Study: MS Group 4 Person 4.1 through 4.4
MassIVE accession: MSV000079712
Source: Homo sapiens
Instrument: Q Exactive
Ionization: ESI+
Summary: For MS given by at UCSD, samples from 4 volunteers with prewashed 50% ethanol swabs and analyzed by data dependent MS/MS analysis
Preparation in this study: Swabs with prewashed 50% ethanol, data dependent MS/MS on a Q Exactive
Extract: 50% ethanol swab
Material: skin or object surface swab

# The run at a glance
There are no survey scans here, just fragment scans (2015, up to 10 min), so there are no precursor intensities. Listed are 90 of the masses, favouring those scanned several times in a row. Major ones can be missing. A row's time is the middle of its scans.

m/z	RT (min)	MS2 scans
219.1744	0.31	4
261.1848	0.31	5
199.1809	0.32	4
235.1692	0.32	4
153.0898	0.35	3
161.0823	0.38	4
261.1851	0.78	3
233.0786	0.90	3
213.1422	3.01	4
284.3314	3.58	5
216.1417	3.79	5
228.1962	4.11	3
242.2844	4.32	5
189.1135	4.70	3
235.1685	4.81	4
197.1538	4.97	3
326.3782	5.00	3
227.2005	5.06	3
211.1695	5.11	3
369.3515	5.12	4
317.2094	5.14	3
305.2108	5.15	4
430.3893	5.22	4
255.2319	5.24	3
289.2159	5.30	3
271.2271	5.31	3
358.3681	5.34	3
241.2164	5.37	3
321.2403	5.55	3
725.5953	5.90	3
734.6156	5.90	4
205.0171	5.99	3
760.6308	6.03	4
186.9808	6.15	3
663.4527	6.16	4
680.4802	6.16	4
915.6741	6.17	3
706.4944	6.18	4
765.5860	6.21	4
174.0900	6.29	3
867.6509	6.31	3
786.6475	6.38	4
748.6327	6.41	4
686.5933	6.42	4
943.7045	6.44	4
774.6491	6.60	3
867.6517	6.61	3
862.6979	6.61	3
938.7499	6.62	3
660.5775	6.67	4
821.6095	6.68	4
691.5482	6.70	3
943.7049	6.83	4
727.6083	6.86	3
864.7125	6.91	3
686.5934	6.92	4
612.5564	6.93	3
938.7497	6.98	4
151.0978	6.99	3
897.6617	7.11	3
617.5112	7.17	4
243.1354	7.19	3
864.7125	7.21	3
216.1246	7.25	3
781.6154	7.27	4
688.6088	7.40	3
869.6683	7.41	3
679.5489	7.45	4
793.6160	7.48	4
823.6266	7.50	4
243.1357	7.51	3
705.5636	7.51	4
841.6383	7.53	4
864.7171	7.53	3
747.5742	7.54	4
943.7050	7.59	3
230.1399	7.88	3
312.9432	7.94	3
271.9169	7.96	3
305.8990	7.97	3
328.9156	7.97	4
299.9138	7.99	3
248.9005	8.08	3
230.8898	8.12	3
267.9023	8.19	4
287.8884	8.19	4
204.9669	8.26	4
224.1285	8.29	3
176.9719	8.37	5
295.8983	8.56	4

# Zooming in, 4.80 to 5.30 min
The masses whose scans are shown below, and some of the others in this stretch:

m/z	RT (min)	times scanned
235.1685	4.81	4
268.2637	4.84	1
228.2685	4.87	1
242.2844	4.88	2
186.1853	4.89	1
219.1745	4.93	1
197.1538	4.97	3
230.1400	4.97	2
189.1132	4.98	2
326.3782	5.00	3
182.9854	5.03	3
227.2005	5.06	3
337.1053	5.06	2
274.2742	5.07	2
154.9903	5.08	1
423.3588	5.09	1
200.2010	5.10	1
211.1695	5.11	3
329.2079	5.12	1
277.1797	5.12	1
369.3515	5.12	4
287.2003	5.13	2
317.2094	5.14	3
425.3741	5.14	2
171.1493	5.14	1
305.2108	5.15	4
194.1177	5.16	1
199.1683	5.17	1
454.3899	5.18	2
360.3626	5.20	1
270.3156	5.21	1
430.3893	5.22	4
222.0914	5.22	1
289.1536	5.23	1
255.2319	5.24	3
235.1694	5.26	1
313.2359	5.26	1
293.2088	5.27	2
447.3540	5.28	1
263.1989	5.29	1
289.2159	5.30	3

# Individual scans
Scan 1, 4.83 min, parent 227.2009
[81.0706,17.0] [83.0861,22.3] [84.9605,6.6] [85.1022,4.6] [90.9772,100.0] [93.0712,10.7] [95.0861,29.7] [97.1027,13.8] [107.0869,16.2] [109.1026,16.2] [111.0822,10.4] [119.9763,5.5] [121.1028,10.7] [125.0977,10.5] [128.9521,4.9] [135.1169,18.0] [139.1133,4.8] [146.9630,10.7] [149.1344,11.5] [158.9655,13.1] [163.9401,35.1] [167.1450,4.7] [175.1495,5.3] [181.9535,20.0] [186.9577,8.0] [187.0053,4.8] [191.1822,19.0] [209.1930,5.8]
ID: The ion is C14H27O2+. This scan alone may not settle the call. Some main peaks are unassigned, so the spectrum may be mixed.

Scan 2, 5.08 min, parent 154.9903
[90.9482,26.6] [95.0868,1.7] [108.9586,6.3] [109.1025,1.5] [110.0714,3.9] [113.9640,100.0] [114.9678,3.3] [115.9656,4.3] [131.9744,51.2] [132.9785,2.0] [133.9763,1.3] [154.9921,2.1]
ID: Likely inorganic or metal-containing ion.

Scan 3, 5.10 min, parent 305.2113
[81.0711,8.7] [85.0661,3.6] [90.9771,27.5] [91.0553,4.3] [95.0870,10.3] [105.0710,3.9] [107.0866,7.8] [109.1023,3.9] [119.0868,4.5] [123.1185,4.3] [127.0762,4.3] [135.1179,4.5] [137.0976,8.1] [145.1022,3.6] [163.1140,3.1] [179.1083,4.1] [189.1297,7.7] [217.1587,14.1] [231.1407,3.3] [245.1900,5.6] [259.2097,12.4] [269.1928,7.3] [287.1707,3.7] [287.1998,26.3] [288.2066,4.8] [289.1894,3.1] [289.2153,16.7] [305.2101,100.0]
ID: Low-mass fragments fit 145.1022 C11H13+, 135.1179 C10H15+, 127.0762 C7H11O2+.

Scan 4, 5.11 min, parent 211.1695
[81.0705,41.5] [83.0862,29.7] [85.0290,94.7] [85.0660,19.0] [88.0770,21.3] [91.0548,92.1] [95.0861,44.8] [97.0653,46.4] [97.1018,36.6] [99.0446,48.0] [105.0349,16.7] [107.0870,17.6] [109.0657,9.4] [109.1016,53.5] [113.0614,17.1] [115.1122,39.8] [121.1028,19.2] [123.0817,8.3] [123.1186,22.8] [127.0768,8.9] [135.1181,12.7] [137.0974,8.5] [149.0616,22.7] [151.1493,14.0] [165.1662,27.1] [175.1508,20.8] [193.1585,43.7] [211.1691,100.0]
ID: C13H23O2+; most likely C13H22O2 as [M+H]+. No structure assigned.
Peaks: 211.1691: precursor; 193.1585: C13H21O+; 151.1493: C11H19+; 137.0974: C9H13O+; 135.1181: C10H15+; 127.0768: C7H11O2+; 123.0817: C8H11O+; 115.1122: C7H15O+; 109.1016: C8H13+; 109.0657: C7H9O+; 107.0870: C8H11+; 99.0446: C5H7O2+; 97.1018: C7H13+; 97.0653: C6H9O+; 95.0861: C7H11+; 91.0548: C7H7+; 85.0660: C5H9O+; 85.0290: C4H5O2+; 83.0862: C6H11+; 81.0705: C6H9+

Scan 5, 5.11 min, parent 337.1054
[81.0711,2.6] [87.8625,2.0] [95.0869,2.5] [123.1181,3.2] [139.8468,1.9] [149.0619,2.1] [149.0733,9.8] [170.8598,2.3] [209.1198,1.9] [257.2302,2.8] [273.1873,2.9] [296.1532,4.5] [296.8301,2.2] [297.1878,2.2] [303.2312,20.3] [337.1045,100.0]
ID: Best ion formula, uncertain: C18H18NaO5+. This scan alone may not settle the call.

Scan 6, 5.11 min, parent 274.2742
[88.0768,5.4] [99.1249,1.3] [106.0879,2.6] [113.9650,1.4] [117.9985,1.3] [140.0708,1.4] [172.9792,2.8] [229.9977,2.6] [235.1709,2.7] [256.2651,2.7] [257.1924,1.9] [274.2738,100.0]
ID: The ion is C16H36NO2+.

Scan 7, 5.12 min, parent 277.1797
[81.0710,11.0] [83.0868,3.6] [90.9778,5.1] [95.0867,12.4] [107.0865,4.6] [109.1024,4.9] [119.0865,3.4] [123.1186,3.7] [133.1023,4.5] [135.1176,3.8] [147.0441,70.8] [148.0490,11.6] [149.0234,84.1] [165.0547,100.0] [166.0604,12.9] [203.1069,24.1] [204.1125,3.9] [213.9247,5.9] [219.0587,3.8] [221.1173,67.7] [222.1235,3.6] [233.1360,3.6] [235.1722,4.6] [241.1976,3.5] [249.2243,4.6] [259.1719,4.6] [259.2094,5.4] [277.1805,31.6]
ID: C17H25O3+; most likely C17H24O3 as [M+H]+. No structure assigned. Class: Cinnamic acids and derivatives.
Ranked candidates for C17H24O3 [M+H]+: 48% 3,5-Di-tert-butyl-4-hydroxycinnamic acid, (E)-, CC(C)(C)c1cc(C=CC(=O)O)cc(C(C)(C)C)c1O; 3% butyl 3-(4-butoxyphenyl)prop-2-enoate, CCCCOC(=O)C=Cc1ccc(OCCCC)cc1; 49% none of these
Peaks: 277.1805: precursor; 221.1173: C13H17O3+; 203.1069: C13H15O2+; 165.0547: C9H9O3+; 149.0234: C8H5O3+; 147.0441: C9H7O2+; 133.1023: C10H13+; 109.1024: C8H13+; 107.0865: C8H11+; 95.0867: C7H11+; 81.0710: C6H9+

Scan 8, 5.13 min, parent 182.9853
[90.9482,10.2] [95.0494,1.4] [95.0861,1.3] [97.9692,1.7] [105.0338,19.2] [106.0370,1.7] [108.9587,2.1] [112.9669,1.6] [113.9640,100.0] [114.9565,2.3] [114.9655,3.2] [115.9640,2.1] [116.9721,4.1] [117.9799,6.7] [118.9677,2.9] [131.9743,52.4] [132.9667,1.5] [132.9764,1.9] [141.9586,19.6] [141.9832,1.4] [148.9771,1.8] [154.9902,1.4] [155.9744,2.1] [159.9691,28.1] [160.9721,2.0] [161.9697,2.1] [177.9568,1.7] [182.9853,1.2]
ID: Likely inorganic or metal-containing ion.

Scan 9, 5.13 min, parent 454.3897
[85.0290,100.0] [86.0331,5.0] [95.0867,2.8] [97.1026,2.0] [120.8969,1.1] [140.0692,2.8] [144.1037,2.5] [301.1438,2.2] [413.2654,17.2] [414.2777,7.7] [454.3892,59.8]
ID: Low-mass fragments fit 85.0290 C4H5O2+. Tentative formulas, best first: C27H52NO4+ 0.32.

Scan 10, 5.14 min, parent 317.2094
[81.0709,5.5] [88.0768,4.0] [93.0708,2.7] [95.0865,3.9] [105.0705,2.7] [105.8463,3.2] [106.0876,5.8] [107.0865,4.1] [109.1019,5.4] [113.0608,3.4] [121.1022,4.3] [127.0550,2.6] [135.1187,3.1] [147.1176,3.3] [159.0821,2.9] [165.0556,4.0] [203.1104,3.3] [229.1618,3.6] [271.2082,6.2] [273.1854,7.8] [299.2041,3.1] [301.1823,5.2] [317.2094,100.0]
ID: Best ion formula, uncertain: C18H30NaO3+. This scan alone may not settle the call.

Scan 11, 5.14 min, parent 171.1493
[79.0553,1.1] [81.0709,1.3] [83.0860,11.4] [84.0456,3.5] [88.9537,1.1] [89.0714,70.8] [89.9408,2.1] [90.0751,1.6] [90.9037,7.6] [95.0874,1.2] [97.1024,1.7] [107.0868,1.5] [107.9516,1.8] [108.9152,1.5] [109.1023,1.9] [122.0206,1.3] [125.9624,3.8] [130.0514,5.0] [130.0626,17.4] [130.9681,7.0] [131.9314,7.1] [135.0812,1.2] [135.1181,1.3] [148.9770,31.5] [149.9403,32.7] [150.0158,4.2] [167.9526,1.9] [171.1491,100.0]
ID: C9H19N2O+; most likely C9H18N2O as [M+H]+. No structure assigned.

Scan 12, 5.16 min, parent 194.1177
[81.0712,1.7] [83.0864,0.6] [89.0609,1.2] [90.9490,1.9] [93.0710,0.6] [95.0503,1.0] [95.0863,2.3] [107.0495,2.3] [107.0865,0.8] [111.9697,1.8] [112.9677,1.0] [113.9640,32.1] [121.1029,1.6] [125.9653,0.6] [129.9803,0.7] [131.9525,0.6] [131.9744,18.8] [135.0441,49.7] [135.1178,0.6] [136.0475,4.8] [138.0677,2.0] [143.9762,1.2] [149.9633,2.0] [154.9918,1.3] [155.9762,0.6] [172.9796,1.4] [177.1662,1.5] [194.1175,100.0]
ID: The ion is C11H16NO2+. This scan alone may not settle the call.

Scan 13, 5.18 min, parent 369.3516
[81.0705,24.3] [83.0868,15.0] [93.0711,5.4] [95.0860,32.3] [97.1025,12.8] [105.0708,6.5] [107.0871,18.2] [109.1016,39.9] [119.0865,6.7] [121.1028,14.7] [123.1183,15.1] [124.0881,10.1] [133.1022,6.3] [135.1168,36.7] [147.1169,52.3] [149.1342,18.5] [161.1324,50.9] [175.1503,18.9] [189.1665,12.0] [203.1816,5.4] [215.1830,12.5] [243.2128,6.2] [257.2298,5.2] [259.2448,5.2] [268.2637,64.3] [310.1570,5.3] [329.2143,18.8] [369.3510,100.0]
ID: Low-mass fragments fit 147.1169 C11H15+, 135.1168 C10H15+, 133.1022 C10H13+, 119.0865 C9H11+, 109.1016 C8H13+, 105.0708 C8H9+, 95.0860 C7H11+, 81.0705 C6H9+.

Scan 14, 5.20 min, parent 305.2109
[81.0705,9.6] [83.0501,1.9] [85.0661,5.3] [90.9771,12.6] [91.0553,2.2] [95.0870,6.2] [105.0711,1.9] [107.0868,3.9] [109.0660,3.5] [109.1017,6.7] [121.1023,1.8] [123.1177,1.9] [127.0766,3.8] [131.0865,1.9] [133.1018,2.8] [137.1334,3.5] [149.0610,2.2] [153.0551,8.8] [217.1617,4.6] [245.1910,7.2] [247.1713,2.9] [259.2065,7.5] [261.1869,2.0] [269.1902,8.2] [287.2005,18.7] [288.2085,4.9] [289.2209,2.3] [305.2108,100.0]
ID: The ion is C19H29O3+.
Peaks: 305.2108: precursor; 269.1902: C19H25O+; 261.1869: C17H25O2+; 259.2065: C18H27O+; 245.1910: C17H25O+; 153.0551: C8H9O3+; 149.0610: C9H9O2+; 137.1334: C10H17+; 133.1018: C10H13+; 131.0865: C10H11+; 127.0766: C7H11O2+; 123.1177: C9H15+; 121.1023: C9H13+; 109.1017: C8H13+; 109.0660: C7H9O+; 107.0868: C8H11+; 105.0711: C8H9+; 91.0553: C7H7+; 85.0661: C5H9O+; 83.0501: C5H7O+; 81.0705: C6H9+

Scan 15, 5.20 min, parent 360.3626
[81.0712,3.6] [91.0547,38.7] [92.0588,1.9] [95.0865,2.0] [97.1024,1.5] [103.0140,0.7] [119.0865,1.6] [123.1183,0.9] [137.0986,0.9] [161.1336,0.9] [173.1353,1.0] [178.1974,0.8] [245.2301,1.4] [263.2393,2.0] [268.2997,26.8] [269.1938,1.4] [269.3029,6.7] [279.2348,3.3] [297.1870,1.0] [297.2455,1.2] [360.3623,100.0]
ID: The ion is C25H46N+. This scan alone may not settle the call.
Peaks: 360.3623: precursor; 119.0865: C9H11+; 95.0865: C7H11+; 91.0547: C7H7+; 81.0712: C6H9+

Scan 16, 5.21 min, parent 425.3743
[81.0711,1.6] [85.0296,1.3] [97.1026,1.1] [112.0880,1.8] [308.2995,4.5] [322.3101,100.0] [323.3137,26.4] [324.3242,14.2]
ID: The ion is C25H49N2O3+. This scan alone may not settle the call.

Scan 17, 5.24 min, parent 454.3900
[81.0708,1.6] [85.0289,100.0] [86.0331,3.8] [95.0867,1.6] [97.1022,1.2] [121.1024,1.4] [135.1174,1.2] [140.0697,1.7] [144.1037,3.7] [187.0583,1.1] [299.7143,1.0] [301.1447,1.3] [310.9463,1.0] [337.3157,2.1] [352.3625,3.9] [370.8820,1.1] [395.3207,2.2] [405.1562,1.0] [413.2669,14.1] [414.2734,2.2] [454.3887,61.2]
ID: Low-mass fragments fit 85.0289 C4H5O2+. Tentative formulas, best first: C27H52NO4+ 0.44. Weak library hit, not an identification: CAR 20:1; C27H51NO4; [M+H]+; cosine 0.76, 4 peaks.

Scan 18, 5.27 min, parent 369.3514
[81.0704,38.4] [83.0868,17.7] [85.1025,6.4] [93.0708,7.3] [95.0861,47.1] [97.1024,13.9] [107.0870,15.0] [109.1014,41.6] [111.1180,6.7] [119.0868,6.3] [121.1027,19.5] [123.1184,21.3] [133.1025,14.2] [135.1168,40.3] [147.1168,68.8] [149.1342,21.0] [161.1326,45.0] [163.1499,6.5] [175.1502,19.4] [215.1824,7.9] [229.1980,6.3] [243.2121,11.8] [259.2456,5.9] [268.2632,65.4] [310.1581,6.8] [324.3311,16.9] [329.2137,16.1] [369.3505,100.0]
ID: Neutral losses: CH3NO to 324.3311. Low-mass fragments fit 161.1326 C12H17+, 135.1168 C10H15+, 109.1014 C8H13+, 95.0861 C7H11+, 93.0708 C7H9+, 81.0704 C6H9+.

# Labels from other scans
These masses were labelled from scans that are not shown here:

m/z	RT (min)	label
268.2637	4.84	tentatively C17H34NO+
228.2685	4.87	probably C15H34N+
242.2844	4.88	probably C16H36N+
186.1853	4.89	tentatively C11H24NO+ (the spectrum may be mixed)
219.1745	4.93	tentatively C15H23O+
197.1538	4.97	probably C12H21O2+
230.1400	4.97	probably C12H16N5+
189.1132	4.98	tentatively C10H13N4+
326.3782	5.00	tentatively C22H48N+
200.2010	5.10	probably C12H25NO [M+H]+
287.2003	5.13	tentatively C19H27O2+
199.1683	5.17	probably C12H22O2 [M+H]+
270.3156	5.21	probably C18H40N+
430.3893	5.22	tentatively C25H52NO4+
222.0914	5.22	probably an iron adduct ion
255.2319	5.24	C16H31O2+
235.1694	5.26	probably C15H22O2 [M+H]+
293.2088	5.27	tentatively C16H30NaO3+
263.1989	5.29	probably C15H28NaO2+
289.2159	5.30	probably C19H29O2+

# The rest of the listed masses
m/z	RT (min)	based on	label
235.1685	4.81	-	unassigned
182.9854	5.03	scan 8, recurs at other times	probably an inorganic or metal-containing ion (perhaps background, or a peak's tail)
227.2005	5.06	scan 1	probably C14H27O2+ (the spectrum may be mixed)
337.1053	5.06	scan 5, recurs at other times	tentatively C18H18NaO5+ (perhaps background, or a peak's tail)
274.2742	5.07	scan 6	probably C16H36NO2+
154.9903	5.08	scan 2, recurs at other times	probably an inorganic or metal-containing ion (perhaps background, or a peak's tail)
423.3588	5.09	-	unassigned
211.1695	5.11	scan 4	probably C13H22O2 [M+H]+
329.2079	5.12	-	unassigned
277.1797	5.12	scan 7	probably C17H24O3 [M+H]+
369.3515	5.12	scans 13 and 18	unassigned
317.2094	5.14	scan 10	tentatively C18H30NaO3+
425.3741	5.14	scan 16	probably C25H49N2O3+
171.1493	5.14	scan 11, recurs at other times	probably C9H18N2O [M+H]+ (perhaps background, or a peak's tail)
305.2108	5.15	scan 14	C19H29O3+
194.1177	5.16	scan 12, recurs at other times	probably C11H16NO2+ (perhaps background, or a peak's tail)
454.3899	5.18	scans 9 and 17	unassigned
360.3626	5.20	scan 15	probably C25H46N+
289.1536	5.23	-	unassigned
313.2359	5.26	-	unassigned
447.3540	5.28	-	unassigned